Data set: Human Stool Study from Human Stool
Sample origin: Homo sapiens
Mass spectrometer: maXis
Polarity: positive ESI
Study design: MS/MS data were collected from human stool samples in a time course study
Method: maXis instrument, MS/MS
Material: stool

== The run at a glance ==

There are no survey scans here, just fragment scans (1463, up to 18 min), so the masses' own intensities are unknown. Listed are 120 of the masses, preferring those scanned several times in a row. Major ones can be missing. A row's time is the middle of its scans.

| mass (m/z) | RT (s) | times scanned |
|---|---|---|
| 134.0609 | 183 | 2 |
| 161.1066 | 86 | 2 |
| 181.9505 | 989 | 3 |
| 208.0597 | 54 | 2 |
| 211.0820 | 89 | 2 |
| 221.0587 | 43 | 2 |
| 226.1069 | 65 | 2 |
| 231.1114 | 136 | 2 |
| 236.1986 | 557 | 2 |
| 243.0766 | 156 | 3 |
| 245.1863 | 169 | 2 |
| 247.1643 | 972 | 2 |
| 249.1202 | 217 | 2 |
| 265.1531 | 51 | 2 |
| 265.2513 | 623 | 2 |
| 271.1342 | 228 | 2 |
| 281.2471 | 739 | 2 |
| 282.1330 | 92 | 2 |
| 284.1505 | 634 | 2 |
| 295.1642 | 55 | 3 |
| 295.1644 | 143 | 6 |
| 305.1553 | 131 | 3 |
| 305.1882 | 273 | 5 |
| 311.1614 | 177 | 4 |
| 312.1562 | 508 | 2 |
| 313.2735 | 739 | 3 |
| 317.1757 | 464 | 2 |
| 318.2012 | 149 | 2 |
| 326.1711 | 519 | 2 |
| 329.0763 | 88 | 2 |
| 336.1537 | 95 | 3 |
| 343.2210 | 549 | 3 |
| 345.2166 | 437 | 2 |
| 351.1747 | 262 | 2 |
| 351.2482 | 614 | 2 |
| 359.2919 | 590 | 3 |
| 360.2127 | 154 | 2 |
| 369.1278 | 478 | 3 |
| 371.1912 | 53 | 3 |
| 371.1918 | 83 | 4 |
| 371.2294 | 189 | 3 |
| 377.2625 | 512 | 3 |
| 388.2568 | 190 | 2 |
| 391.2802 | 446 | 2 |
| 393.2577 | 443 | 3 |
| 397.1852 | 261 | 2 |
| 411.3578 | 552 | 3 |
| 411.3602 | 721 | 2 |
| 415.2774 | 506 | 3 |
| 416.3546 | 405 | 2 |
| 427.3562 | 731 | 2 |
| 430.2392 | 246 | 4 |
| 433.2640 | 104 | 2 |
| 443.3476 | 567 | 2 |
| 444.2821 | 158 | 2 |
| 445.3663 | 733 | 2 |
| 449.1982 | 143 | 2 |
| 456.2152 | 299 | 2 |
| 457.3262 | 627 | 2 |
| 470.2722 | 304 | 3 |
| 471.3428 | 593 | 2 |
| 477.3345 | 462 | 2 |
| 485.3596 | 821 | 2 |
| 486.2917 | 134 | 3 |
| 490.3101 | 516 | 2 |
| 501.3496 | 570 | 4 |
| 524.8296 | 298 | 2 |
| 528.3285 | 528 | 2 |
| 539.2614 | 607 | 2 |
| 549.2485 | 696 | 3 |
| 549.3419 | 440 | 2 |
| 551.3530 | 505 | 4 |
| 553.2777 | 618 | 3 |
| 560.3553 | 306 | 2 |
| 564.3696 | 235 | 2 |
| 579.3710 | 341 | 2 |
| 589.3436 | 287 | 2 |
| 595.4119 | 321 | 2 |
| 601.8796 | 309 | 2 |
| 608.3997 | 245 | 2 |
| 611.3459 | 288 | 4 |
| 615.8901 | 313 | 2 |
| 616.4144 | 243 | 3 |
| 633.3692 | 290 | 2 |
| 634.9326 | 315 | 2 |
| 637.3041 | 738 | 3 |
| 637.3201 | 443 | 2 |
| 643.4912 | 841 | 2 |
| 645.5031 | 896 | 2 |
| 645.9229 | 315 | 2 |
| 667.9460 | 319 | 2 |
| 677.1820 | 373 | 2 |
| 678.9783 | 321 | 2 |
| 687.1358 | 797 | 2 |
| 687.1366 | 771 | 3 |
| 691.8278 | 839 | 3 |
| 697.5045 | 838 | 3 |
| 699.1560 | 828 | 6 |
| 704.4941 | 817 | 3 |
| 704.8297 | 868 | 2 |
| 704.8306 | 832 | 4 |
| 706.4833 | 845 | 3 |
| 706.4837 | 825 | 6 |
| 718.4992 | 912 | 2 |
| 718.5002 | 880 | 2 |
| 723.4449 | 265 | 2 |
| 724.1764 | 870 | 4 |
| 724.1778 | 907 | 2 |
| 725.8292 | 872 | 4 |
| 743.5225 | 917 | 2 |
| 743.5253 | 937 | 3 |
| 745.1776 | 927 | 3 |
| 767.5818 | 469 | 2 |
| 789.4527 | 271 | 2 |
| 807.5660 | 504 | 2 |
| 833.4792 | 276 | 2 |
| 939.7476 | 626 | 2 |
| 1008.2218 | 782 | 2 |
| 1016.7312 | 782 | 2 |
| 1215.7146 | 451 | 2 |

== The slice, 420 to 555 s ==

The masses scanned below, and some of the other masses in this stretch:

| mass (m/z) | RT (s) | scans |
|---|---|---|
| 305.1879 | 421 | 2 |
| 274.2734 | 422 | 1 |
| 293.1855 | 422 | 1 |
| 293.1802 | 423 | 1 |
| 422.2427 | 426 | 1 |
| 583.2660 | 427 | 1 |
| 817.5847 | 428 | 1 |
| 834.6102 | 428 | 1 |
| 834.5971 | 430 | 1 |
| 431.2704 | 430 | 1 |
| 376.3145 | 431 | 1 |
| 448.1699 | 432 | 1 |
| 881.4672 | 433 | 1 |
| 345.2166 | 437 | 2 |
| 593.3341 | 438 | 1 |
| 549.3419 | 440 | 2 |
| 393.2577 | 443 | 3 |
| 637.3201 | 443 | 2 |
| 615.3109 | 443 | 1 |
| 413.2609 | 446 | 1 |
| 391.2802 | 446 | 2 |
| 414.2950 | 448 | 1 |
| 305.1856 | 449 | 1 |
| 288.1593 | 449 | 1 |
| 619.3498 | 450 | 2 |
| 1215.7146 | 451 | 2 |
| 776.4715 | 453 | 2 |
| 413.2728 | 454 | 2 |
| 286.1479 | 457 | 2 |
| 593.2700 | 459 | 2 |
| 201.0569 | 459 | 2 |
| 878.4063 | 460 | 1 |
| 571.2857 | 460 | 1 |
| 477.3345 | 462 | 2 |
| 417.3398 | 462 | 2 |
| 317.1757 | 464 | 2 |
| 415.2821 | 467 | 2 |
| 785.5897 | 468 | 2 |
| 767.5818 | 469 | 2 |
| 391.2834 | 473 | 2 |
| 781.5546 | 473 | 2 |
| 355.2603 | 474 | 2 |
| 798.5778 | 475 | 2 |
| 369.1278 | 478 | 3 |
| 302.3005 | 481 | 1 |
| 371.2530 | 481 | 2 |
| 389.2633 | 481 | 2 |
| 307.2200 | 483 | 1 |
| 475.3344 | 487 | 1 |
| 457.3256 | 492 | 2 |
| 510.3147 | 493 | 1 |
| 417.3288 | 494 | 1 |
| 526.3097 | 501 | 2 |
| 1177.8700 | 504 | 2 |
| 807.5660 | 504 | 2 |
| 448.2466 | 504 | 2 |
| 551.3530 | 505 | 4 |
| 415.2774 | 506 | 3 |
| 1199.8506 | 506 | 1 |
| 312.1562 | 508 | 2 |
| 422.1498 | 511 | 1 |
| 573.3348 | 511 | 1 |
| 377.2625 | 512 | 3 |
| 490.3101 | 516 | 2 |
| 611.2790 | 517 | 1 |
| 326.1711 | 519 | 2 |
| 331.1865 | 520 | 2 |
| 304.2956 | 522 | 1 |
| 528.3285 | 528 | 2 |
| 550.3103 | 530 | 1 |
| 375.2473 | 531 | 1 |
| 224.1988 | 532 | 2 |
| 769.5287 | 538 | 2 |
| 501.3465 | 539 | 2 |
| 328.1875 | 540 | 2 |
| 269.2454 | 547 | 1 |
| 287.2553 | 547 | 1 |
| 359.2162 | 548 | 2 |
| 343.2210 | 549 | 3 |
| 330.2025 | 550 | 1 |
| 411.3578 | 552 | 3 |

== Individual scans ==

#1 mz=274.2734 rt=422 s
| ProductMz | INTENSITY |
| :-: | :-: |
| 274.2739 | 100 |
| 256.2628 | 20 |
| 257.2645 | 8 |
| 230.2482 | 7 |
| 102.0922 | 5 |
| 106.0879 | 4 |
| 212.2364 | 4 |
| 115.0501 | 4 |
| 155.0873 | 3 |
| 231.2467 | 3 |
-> Ion formula probably C16H36NO2+.

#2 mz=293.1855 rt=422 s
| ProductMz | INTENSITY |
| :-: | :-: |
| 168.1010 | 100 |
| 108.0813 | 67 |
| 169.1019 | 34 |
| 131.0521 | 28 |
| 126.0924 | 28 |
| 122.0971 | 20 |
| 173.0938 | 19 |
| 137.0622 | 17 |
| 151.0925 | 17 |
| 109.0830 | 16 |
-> C16H25N2O3+; most likely C16H24N2O3 as [M+H]+. No structure assigned. This scan alone may not settle the call. (p = 0.74).
Peaks:
- 108.0813 C7H10N+
- 122.0971 C8H12N+
- 126.0924 C7H12NO+
- 168.1010 C9H14NO2+
- 173.0938 C12H13O+

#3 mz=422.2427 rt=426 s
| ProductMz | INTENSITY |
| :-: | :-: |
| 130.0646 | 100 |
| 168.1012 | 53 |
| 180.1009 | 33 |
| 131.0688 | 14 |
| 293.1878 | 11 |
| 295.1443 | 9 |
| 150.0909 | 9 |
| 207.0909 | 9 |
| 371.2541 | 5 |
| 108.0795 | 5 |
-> C25H32N3O3+; most likely C25H31N3O3 as [M+H]+. No structure assigned. (p = 0.87).
Peaks:
- 108.0795 C7H10N+
- 130.0646 C9H8N+
- 150.0909 C9H12NO+
- 168.1012 C9H14NO2+
- 180.1009 C10H14NO2+
- 207.0909 C14H11N2+

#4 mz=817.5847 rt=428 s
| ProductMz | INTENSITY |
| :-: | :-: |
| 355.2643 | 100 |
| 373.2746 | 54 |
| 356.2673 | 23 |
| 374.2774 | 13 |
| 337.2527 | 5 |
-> Ion formula C48H81O10+; adduct and structure open. (p = 1.00).
Peaks:
- 337.2527 C24H33O+
- 355.2643 C24H35O2+
- 373.2746 C24H37O3+

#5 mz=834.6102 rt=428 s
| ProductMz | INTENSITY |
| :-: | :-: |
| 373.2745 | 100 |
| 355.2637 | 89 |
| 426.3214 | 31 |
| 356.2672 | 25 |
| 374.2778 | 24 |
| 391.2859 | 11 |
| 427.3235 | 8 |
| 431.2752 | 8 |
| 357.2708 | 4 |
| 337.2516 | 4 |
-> Ion formula C48H84NO10+; adduct and structure open. (p = 0.97).
Peaks:
- 337.2516 C24H33O+
- 355.2637 C24H35O2+
- 373.2745 C24H37O3+
- 426.3214 C24H44NO5+

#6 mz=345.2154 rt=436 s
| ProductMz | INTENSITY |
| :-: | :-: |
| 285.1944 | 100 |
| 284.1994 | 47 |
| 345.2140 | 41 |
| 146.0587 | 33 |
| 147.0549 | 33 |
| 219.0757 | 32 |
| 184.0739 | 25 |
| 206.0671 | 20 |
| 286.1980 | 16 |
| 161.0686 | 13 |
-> C20H29N2O3+; most likely C20H28N2O3 as [M+H]+. No structure assigned. (p = 0.84).
Peaks:
- 146.0587 C9H8NO+
- 147.0549 C8H7N2O+
- 161.0686 C9H9N2O+
- 219.0757 C11H11N2O3+
- 284.1994 C19H26NO+ loss of CH3NO2
- 285.1944 C18H25N2O+ loss of C2H4O2
- 345.2140 precursor

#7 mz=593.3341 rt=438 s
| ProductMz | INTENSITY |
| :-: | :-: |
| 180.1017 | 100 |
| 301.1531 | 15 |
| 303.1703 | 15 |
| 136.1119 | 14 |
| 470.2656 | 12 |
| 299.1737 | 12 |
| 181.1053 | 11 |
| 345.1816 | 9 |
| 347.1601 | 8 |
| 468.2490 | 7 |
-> Tentatively Urobilinogen, CCC1=C(C)C(Cc2[nH]c(Cc3[nH]c(CC4NC(=O)C(C)=C4CC)c(C)c3CCC(=O)O)c(CCC(=O)O)c2C)NC1=O (C33H44N4O6, [M+H]+). (p = 0.55).
Chance of each structure for C33H44N4O6 [M+H]+:
- Urobilinogen, CCC1=C(C)C(Cc2[nH]c(Cc3[nH]c(CC4NC(=O)C(C)=C4CC)c(C)c3CCC(=O)O)c(CCC(=O)O)c2C)NC1=O: 55%
- CCC1=C(C)C(Cc2[nH]c(Cc3[nH]c(CC4NC(=O)C(CC)=C4C)c(C)c3CCC(=O)O)c(CCC(=O)O)c2C)NC1=O: 5%
- not listed: 40%
Peaks:
- 136.1119 C9H14N+
- 180.1017 C10H14NO2+

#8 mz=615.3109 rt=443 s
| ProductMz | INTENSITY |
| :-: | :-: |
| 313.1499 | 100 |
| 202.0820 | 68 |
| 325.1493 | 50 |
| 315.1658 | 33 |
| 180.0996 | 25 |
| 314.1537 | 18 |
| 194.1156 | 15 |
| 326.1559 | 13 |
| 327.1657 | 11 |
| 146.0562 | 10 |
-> Ion formula probably C33H44N4NaO6+. Another ion of the same compound would help confirm this. (p = 0.65)

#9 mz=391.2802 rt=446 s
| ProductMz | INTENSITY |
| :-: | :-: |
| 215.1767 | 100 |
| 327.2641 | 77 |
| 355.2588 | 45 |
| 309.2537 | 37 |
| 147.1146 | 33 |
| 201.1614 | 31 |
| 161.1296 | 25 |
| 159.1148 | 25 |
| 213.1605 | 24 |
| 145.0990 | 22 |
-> Ion formula probably C24H39O4+. This scan alone may not settle the call. (p = 0.84).
Chance of each structure for C24H38O4 [M+H]+:
- 12-Ketolithocholic acid, CC(CCC(=O)O)C1CCC2C3CCC4CC(O)CCC4(C)C3CC(=O)C12C: 5%
- 12alpha-hydroxy-3-oxo-5beta-cholan-24-oate, CC(CCC(=O)O)C1CCC2C3CCC4CC(=O)CCC4(C)C3CC(O)C12C: 4%
- 3a,7k-chenodeoxy-cholic-acid, CC(CCC(=O)O)C1CCC2C3C(=O)CC4CC(O)CCC4(C)C3CCC12C: 3%
- not listed: 88%
Peaks:
- 145.0990 C11H13+
- 147.1146 C11H15+
- 159.1148 C12H15+
- 201.1614 C15H21+
- 215.1767 C16H23+
- 309.2537 C23H33+
- 327.2641 C23H35O+ loss of CH2O2 + H2O
- 355.2588 C24H35O2+ loss of 2 H2O

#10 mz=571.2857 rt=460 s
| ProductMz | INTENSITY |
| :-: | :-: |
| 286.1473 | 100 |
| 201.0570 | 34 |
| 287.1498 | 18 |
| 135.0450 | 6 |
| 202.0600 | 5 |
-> Ion formula C34H39N2O6+; adduct and structure open. (p = 1.00).
Peaks:
- 135.0450 C8H7O2+

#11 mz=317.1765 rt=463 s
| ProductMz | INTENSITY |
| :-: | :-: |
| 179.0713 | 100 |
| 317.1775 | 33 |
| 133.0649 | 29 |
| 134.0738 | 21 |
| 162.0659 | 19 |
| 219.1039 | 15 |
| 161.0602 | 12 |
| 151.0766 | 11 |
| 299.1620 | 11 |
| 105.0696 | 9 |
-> Ion formula C19H25O4+; adduct and structure open. (p = 0.99).
Peaks:
- 105.0696 C8H9+
- 133.0649 C9H9O+
- 151.0766 C9H11O2+
- 161.0602 C10H9O2+
- 179.0713 C10H11O3+
- 299.1620 C19H23O3+ loss of H2O
- 317.1775 precursor

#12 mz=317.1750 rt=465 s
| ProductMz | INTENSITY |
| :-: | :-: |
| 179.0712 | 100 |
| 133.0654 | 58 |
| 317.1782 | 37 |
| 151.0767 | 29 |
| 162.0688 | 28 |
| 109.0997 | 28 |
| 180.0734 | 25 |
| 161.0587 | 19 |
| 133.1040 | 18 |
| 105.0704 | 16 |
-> Ion formula C19H25O4+; adduct and structure open. (p = 0.99).
Peaks:
- 105.0704 C8H9+
- 109.0997 C8H13+
- 133.0654 C9H9O+
- 151.0767 C9H11O2+
- 161.0587 C10H9O2+
- 179.0712 C10H11O3+

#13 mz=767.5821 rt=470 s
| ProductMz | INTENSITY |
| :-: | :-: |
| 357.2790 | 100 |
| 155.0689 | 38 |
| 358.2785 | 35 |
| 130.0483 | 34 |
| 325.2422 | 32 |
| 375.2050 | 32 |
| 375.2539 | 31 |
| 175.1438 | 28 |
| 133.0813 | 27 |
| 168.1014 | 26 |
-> Ion formula probably C48H79O7+.

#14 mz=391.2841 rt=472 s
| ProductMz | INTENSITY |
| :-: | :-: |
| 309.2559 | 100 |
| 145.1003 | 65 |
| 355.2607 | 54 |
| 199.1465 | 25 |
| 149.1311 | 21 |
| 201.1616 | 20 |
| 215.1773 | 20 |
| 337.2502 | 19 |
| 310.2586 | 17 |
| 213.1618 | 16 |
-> Tentatively 12-Ketolithocholic acid, CC(CCC(=O)O)C1CCC2C3CCC4CC(O)CCC4(C)C3CC(=O)C12C (C24H38O4, [M+H]+). (p = 0.56).
Chance of each structure for C24H38O4 [M+H]+:
- 12-Ketolithocholic acid, CC(CCC(=O)O)C1CCC2C3CCC4CC(O)CCC4(C)C3CC(=O)C12C: 56%
- CC(CC(O)C(=O)O)C1CCC2C3CCC4CCCCC4(C)C3CC(=O)C12C: 5%
- 7beta-Hydroxy-12-oxo-5beta-cholan-24-oic Acid, CC(CCC(=O)O)C1CCC2C3C(O)CC4CCCCC4(C)C3CC(=O)C12C: 4%
- not listed: 35%
Peaks:
- 145.1003 C11H13+
- 149.1311 C11H17+
- 199.1465 C15H19+
- 201.1616 C15H21+
- 213.1618 C16H21+
- 215.1773 C16H23+
- 309.2559 C23H33+
- 337.2502 C24H33O+ loss of 3 H2O
- 355.2607 C24H35O2+ loss of 2 H2O

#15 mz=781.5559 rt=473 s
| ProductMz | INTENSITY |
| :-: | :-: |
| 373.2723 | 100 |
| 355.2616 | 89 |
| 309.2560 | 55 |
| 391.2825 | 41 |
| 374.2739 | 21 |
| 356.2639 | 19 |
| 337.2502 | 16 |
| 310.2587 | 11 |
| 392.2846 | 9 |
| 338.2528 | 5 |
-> Elutes with scan 14, and together they fit one molecule, C24H38O4, as [M+H]+ there and [2M+H]+ here. That would make the ion C48H77O8+.
Peaks:
- 309.2560 C23H33+
- 337.2502 C24H33O+
- 355.2616 C24H35O2+
- 373.2723 C24H37O3+
- 391.2825 C24H39O4+

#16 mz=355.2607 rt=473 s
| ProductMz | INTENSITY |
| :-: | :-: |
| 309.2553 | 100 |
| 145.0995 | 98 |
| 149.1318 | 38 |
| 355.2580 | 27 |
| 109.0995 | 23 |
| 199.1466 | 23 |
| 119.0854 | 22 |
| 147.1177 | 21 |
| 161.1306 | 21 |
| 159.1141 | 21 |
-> Comes out with scan 14, and the two masses fit one molecule, C24H38O4, as [M+H]+ there and [M+H-2H2O]+ here. That would make the ion C24H35O2+.
Peaks:
- 109.0995 C8H13+
- 119.0854 C9H11+
- 145.0995 C11H13+
- 147.1177 C11H15+
- 149.1318 C11H17+
- 161.1306 C12H17+
- 199.1466 C15H19+
- 309.2553 C23H33+ loss of CH2O2
- 355.2580 precursor

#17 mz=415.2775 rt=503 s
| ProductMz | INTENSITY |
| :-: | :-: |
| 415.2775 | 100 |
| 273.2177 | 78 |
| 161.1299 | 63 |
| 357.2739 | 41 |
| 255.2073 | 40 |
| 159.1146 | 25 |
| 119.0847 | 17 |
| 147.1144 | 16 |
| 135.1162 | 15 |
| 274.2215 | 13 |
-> [M+Na]+ of C24H40O4; probably Deoxycholic acid, CC(CCC(=O)O)C1CCC2C3CCC4CC(O)CCC4(C)C3CC(O)C12C or a near isomer. This scan alone may not settle the call. (p = 0.76).
Chance of each structure for C24H40O4 [M+Na]+:
- Deoxycholic acid, CC(CCC(=O)O)C1CCC2C3CCC4CC(O)CCC4(C)C3CC(O)C12C: 25%
- CC(CCC(=O)O)C1CCC2C3CCC4CC(O)CCC4(C)C3C(O)CC12C: 9%
- ChenoDeoxyCholic acid, CC(CCC(=O)O)C1CCC2C3C(O)CC4CC(O)CCC4(C)C3CCC12C: 8%
- Avideoxycholic acid, CC(CCC(=O)O)C1C(O)CC2C3CCC4CC(O)CCC4(C)C3CCC21C: 5%
- CC(CCC(=O)O)C1CCC2C1C(C)CC1C2C(O)CC2CC(O)CCC21C: 5%
- not listed: 48%
Peaks:
- 135.1162 C10H15+
- 415.2775 precursor

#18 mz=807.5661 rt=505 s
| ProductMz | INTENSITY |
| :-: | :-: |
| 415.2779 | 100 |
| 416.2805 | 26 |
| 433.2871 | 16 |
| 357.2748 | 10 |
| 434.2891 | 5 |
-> Elutes with scan 17, and together they fit one molecule, C24H40O4, as [M+Na]+ there and [2M+Na]+ here. The ion is then C48H80NaO8+.
Peaks:
- 415.2779 C24H40NaO4+

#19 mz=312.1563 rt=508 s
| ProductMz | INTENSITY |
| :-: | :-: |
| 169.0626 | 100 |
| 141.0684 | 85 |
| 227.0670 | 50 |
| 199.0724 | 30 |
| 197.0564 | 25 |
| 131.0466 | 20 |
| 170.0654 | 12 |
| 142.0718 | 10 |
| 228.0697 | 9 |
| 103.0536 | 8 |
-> Ion formula probably C19H22NO3+. This scan alone may not settle the call. (p = 0.63).
Peaks:
- 103.0536 C8H7+
- 141.0684 C11H9+
- 169.0626 C12H9O+
- 199.0724 C13H11O2+
- 227.0670 C14H11O3+ loss of C5H11N

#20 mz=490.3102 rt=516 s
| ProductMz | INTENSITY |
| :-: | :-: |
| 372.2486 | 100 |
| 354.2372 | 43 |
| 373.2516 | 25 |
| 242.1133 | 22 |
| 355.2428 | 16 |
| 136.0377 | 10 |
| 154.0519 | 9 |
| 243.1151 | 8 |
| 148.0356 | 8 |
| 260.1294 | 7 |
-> Ion formula C28H44NO6+; adduct and structure open. (p = 0.93).
Peaks:
- 136.0377 C7H6NO2+
- 260.1294 C15H18NO3+

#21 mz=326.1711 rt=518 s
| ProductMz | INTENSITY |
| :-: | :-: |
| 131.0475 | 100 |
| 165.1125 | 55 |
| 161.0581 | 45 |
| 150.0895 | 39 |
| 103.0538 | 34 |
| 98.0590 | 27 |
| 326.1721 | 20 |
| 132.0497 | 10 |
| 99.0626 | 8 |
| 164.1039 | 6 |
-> Tentatively O=C(C=CC=CCCC=Cc1ccc2c(c1)OCO2)N1CCCC1 (C20H23NO3, [M+H]+). (p = 0.68).
Chance of each structure for C20H23NO3 [M+H]+:
- O=C(C=CC=CCCC=Cc1ccc2c(c1)OCO2)N1CCCC1: 68%
- not listed: 32%
Peaks:
- 98.0590 C5H8NO+
- 103.0538 C8H7+
- 131.0475 C9H7O+
- 150.0895 C9H12NO+
- 161.0581 C10H9O2+
- 326.1721 precursor

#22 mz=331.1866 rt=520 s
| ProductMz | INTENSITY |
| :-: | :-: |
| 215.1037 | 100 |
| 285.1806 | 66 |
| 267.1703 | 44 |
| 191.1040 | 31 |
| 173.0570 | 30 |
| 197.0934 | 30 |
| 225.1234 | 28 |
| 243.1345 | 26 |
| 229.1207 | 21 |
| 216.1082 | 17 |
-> Ion formula probably C20H27O4+. This scan alone may not settle the call.

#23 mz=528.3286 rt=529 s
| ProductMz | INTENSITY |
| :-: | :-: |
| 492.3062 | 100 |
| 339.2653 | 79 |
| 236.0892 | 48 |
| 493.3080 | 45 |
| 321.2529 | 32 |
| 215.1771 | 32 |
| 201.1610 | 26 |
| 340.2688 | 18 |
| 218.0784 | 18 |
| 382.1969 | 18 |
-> C31H46NO6+; most likely C31H45NO6 as [M+H]+. No structure assigned. (p = 0.97).
Chance of each structure for C31H45NO6 [M+H]+:
- CC(CCC(=O)Nc1ccc(O)c(C(=O)O)c1)C1CCC2C3CCC4CC(O)CCC4(C)C3CC(O)C12C (in silico): 18%
- CC(CCC(=O)Nc1ccc(O)c(C(=O)O)c1)C1CCC2C3C(O)CC4CC(O)CCC4(C)C3CCC12C: 6%
- not listed: 76%
Peaks:
- 201.1610 C15H21+
- 215.1771 C16H23+
- 236.0892 C12H14NO4+
- 321.2529 C24H33+
- 339.2653 C24H35O+
- 382.1969 C23H28NO4+
- 492.3062 C31H42NO4+ loss of 2 H2O

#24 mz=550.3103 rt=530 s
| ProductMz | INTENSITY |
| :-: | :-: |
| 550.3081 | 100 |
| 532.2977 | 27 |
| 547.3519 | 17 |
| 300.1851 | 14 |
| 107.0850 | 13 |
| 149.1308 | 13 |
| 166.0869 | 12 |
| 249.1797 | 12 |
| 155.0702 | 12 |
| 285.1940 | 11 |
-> Appears at about the same time as scan 23, and together they fit one molecule, C31H45NO6, as [M+H]+ there and [M+Na]+ here. That would make the ion C31H45NNaO6+.
Chance of each structure for C31H45NO6 [M+Na]+:
- CC(CCC(=O)Nc1ccc(O)c(C(=O)O)c1)C1CCC2C3CCC4CC(O)CCC4(C)C3CC(O)C12C (in silico): 12%
- CC(CCC(=O)Nc1ccc(O)c(C(=O)O)c1)C1CCC2C3C(O)CC4CC(O)CCC4(C)C3CCC12C: 4%
- not listed: 84%
Peaks:
- 107.0850 C8H11+
- 155.0702 C8H11O3+
- 166.0869 C9H12NO2+
- 249.1797 C14H26NaO2+
- 532.2977 C31H43NNaO5+ loss of H2O
- 550.3081 precursor

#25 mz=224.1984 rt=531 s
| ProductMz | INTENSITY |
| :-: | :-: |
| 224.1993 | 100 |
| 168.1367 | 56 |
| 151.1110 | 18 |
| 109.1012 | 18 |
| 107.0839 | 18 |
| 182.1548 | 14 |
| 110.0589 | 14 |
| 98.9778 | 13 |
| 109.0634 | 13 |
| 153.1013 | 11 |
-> Probably FA 10:2 amide of isobutylamine, C14H25NO, as [M+H]+. This scan alone may not settle the call. (p = 0.70).
Peaks:
- 107.0839 C8H11+
- 109.0634 C7H9O+
- 109.1012 C8H13+
- 110.0589 C6H8NO+
- 151.1110 C10H15O+ loss of C4H11N
- 168.1367 C10H18NO+ loss of C4H8
- 182.1548 C11H20NO+ loss of C3H6
- 224.1993 precursor

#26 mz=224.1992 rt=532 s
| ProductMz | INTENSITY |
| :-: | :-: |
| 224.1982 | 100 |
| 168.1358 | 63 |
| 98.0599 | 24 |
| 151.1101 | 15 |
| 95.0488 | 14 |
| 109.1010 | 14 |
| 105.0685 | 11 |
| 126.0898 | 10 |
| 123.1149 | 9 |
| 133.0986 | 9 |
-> Probably FA 10:2 amide of isobutylamine, C14H25NO, as [M+H]+. (p = 0.73).
Peaks:
- 95.0488 C6H7O+
- 98.0599 C5H8NO+
- 105.0685 C8H9+
- 109.1010 C8H13+
- 123.1149 C9H15+
- 126.0898 C7H12NO+ loss of C7H14
- 151.1101 C10H15O+ loss of C4H11N
- 224.1982 precursor

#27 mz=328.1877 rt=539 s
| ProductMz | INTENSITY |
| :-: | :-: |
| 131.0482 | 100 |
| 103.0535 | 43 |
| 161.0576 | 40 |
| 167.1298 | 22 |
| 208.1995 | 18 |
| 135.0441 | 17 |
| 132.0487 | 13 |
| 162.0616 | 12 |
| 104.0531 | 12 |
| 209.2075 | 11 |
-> Ion formula probably C20H26NO3+. This scan alone may not settle the call. (p = 0.85).
Peaks:
- 103.0535 C8H7+
- 131.0482 C9H7O+
- 135.0441 C8H7O2+
- 161.0576 C10H9O2+

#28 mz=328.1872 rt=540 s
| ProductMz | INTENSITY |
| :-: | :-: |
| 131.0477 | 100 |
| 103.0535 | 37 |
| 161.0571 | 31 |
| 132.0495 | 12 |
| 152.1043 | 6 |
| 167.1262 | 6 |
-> Ion formula probably C20H26NO3+. This scan alone may not settle the call. (p = 0.63).
Peaks:
- 103.0535 C8H7+
- 131.0477 C9H7O+

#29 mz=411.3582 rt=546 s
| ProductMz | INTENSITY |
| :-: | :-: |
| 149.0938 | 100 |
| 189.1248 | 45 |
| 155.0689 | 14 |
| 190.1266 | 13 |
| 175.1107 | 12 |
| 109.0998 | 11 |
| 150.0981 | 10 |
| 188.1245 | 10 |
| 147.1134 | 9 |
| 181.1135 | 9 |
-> Probably FA 18:1 amide of lysine, C24H46N2O3, as [M+H]+. (p = 0.76).
Peaks:
- 109.0998 C8H13+
- 147.1134 C6H15N2O2+
- 149.0938 C10H13O+
- 155.0689 C8H11O3+
- 175.1107 C12H15O+

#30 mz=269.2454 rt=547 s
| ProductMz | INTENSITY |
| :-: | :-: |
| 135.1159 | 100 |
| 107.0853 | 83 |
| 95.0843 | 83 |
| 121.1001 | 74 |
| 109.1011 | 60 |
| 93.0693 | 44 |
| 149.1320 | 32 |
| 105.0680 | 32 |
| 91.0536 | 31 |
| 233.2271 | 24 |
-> Ion formula probably C17H33O2+. (p = 0.83).
Peaks:
- 91.0536 C7H7+
- 93.0693 C7H9+
- 95.0843 C7H11+
- 105.0680 C8H9+
- 107.0853 C8H11+
- 109.1011 C8H13+
- 121.1001 C9H13+
- 135.1159 C10H15+
- 233.2271 C17H29+ loss of 2 H2O

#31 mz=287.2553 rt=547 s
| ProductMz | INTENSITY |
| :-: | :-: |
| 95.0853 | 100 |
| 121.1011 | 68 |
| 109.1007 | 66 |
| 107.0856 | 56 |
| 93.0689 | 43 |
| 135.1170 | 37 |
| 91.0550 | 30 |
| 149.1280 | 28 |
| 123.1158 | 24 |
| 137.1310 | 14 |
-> Ion formula probably C17H35O3+. This scan alone may not settle the call. (p = 0.52).
Peaks:
- 91.0550 C7H7+
- 93.0689 C7H9+
- 95.0853 C7H11+
- 107.0856 C8H11+
- 109.1007 C8H13+
- 121.1011 C9H13+
- 123.1158 C9H15+
- 135.1170 C10H15+
- 137.1310 C10H17+

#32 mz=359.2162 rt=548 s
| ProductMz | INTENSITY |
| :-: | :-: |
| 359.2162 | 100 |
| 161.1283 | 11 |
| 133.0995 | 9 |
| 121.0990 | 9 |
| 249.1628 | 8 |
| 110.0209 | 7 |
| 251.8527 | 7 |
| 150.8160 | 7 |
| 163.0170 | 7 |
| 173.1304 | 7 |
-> Ion formula probably C20H32NaO4+. This scan alone may not settle the call.

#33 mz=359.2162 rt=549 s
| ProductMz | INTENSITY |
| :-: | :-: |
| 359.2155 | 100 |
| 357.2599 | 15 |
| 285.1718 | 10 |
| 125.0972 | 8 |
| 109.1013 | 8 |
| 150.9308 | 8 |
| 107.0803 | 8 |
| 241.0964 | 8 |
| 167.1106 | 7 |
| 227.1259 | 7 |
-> Ion formula probably C20H32NaO4+. This scan alone may not settle the call.

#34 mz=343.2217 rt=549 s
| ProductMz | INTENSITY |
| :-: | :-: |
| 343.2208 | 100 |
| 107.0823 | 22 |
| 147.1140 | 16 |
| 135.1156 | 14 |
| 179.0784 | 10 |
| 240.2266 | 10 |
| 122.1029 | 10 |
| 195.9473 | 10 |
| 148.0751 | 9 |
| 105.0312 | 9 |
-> Ion formula probably C20H32NaO3+. Another ion of the same compound would help confirm this.

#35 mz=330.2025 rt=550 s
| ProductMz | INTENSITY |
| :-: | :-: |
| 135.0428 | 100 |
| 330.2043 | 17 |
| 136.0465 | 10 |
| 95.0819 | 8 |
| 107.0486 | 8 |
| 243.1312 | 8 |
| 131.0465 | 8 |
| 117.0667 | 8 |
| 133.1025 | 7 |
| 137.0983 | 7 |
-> Ion formula probably C20H28NO3+. This scan alone may not settle the call. (p = 0.89).
Peaks:
- 107.0486 C7H7O+
- 133.1025 C10H13+
- 135.0428 C8H7O2+
- 330.2043 precursor

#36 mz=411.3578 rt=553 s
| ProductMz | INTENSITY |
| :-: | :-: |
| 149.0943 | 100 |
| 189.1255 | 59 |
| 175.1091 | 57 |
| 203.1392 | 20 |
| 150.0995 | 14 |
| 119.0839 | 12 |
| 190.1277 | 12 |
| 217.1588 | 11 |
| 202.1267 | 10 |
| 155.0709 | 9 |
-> Probably FA 18:1 amide of lysine, C24H46N2O3, as [M+H]+. (p = 0.76).
Peaks:
- 119.0839 C9H11+
- 149.0943 C10H13O+
- 155.0709 C8H11O3+
- 175.1091 C7H15N2O3+
- 189.1255 C13H17O+
- 203.1392 C9H19N2O3+
- 217.1588 C15H21O+

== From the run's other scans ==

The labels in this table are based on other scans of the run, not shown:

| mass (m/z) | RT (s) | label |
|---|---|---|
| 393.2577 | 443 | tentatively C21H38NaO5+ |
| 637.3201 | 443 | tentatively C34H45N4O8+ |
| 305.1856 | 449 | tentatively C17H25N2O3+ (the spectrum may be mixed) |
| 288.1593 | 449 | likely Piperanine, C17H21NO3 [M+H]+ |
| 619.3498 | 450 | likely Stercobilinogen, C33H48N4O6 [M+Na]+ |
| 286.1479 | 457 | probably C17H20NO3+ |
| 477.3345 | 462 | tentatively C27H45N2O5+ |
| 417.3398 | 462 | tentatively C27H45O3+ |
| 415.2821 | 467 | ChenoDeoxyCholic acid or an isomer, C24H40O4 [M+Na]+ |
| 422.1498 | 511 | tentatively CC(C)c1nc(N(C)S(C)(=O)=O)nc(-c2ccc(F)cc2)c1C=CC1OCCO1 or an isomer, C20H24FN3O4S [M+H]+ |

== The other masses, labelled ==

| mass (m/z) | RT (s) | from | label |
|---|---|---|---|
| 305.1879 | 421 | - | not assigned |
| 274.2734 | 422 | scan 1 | tentatively C16H36NO2+ |
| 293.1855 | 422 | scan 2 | probably C16H24N2O3 [M+H]+ |
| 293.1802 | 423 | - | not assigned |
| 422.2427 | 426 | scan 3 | probably C25H31N3O3 [M+H]+ |
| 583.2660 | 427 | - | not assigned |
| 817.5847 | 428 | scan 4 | C48H81O10+ |
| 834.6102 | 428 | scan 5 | C48H84NO10+ |
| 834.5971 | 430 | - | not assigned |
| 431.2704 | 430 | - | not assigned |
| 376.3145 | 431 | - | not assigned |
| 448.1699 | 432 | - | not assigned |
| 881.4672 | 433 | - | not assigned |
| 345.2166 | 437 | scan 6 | probably C20H28N2O3 [M+H]+ |
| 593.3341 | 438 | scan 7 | tentatively Urobilinogen, C33H44N4O6 [M+H]+ |
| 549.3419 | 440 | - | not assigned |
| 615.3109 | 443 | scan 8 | tentatively C33H44N4NaO6+ |
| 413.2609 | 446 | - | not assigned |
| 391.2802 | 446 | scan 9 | tentatively C24H39O4+ |
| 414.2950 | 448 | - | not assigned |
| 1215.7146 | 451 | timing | probably [2M+Na]+ of the molecule that gives 619.3498 (likely Stercobilinogen) |
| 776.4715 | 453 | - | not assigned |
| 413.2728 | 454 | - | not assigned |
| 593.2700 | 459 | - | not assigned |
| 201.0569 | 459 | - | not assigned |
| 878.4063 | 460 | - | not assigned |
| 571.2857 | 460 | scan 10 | C34H39N2O6+ |
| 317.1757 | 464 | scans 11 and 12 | C19H25O4+ |
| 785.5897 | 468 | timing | probably [2M+H]+ of the molecule that gives 415.2821 (ChenoDeoxyCholic acid or an isomer) |
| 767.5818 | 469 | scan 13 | tentatively C48H79O7+ |
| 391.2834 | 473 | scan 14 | tentatively 12-Ketolithocholic acid, C24H38O4 [M+H]+ |
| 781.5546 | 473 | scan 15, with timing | probably [2M+H]+ of the molecule that gives 391.2834 (tentatively 12-Ketolithocholic acid) |
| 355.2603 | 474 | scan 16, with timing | probably [M+H-2H2O]+ of the molecule that gives 391.2834 (tentatively 12-Ketolithocholic acid) |
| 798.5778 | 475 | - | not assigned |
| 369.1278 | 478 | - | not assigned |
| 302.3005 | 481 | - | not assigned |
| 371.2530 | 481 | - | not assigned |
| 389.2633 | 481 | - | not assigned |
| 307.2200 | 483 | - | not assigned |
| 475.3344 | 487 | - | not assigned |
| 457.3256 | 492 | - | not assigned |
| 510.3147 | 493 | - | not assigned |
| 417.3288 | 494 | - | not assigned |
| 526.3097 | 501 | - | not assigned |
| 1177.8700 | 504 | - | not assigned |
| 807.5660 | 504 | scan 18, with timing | probably [2M+Na]+ of the molecule that gives 415.2774 (likely Deoxycholic acid or an isomer) |
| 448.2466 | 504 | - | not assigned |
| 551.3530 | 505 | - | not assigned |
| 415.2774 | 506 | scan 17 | likely Deoxycholic acid or an isomer, C24H40O4 [M+Na]+ |
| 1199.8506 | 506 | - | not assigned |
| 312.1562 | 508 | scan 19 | tentatively C19H22NO3+ |
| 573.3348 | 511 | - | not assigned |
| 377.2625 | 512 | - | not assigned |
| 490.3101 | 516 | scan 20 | C28H44NO6+ |
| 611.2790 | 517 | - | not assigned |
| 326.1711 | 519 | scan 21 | tentatively O=C(C=CC=CCCC=Cc1ccc2c(c1)OCO2)N1CCCC1, C20H23NO3 [M+H]+ |
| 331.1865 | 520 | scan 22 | tentatively C20H27O4+ |
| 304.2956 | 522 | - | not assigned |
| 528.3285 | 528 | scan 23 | probably C31H45NO6 [M+H]+ |
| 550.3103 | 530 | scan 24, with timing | probably [M+Na]+ of the molecule that gives 528.3285 (C31H45NO6) |
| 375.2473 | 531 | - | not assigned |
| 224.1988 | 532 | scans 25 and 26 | likely FA 10:2 amide of isobutylamine, C14H25NO [M+H]+ |
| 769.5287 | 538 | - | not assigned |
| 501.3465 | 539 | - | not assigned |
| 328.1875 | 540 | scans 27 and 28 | tentatively C20H26NO3+ |
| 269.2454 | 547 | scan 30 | tentatively C17H33O2+ |
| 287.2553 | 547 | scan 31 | tentatively C17H35O3+ |
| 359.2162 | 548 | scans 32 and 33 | tentatively C20H32NaO4+ |
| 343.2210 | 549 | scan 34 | tentatively C20H32NaO3+ |
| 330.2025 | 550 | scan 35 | tentatively C20H28NO3+ |
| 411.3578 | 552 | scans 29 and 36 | likely FA 18:1 amide of lysine, C24H46N2O3 [M+H]+ |

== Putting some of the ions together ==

- At 450 s, 2 masses probably come from one molecule, likely Stercobilinogen (C33H48N4O6): 619.3498 [M+Na]+ and 1215.7146 [2M+Na]+.
- At 467 s, 2 masses probably come from one molecule, ChenoDeoxyCholic acid or an isomer (C24H40O4): 415.2821 [M+Na]+ and 785.5897 [2M+H]+.
- At 473 s, 3 masses probably come from one molecule, tentatively 12-Ketolithocholic acid (C24H38O4): 391.2834 [M+H]+, 355.2603 [M+H-2H2O]+ and 781.5546 [2M+H]+.
- At 506 s, 2 masses probably come from one molecule, likely Deoxycholic acid or an isomer (C24H40O4): 415.2774 [M+Na]+ and 807.5660 [2M+Na]+.
- At 528 s, 2 masses probably come from one molecule, C31H45NO6: 528.3285 [M+H]+ and 550.3103 [M+Na]+.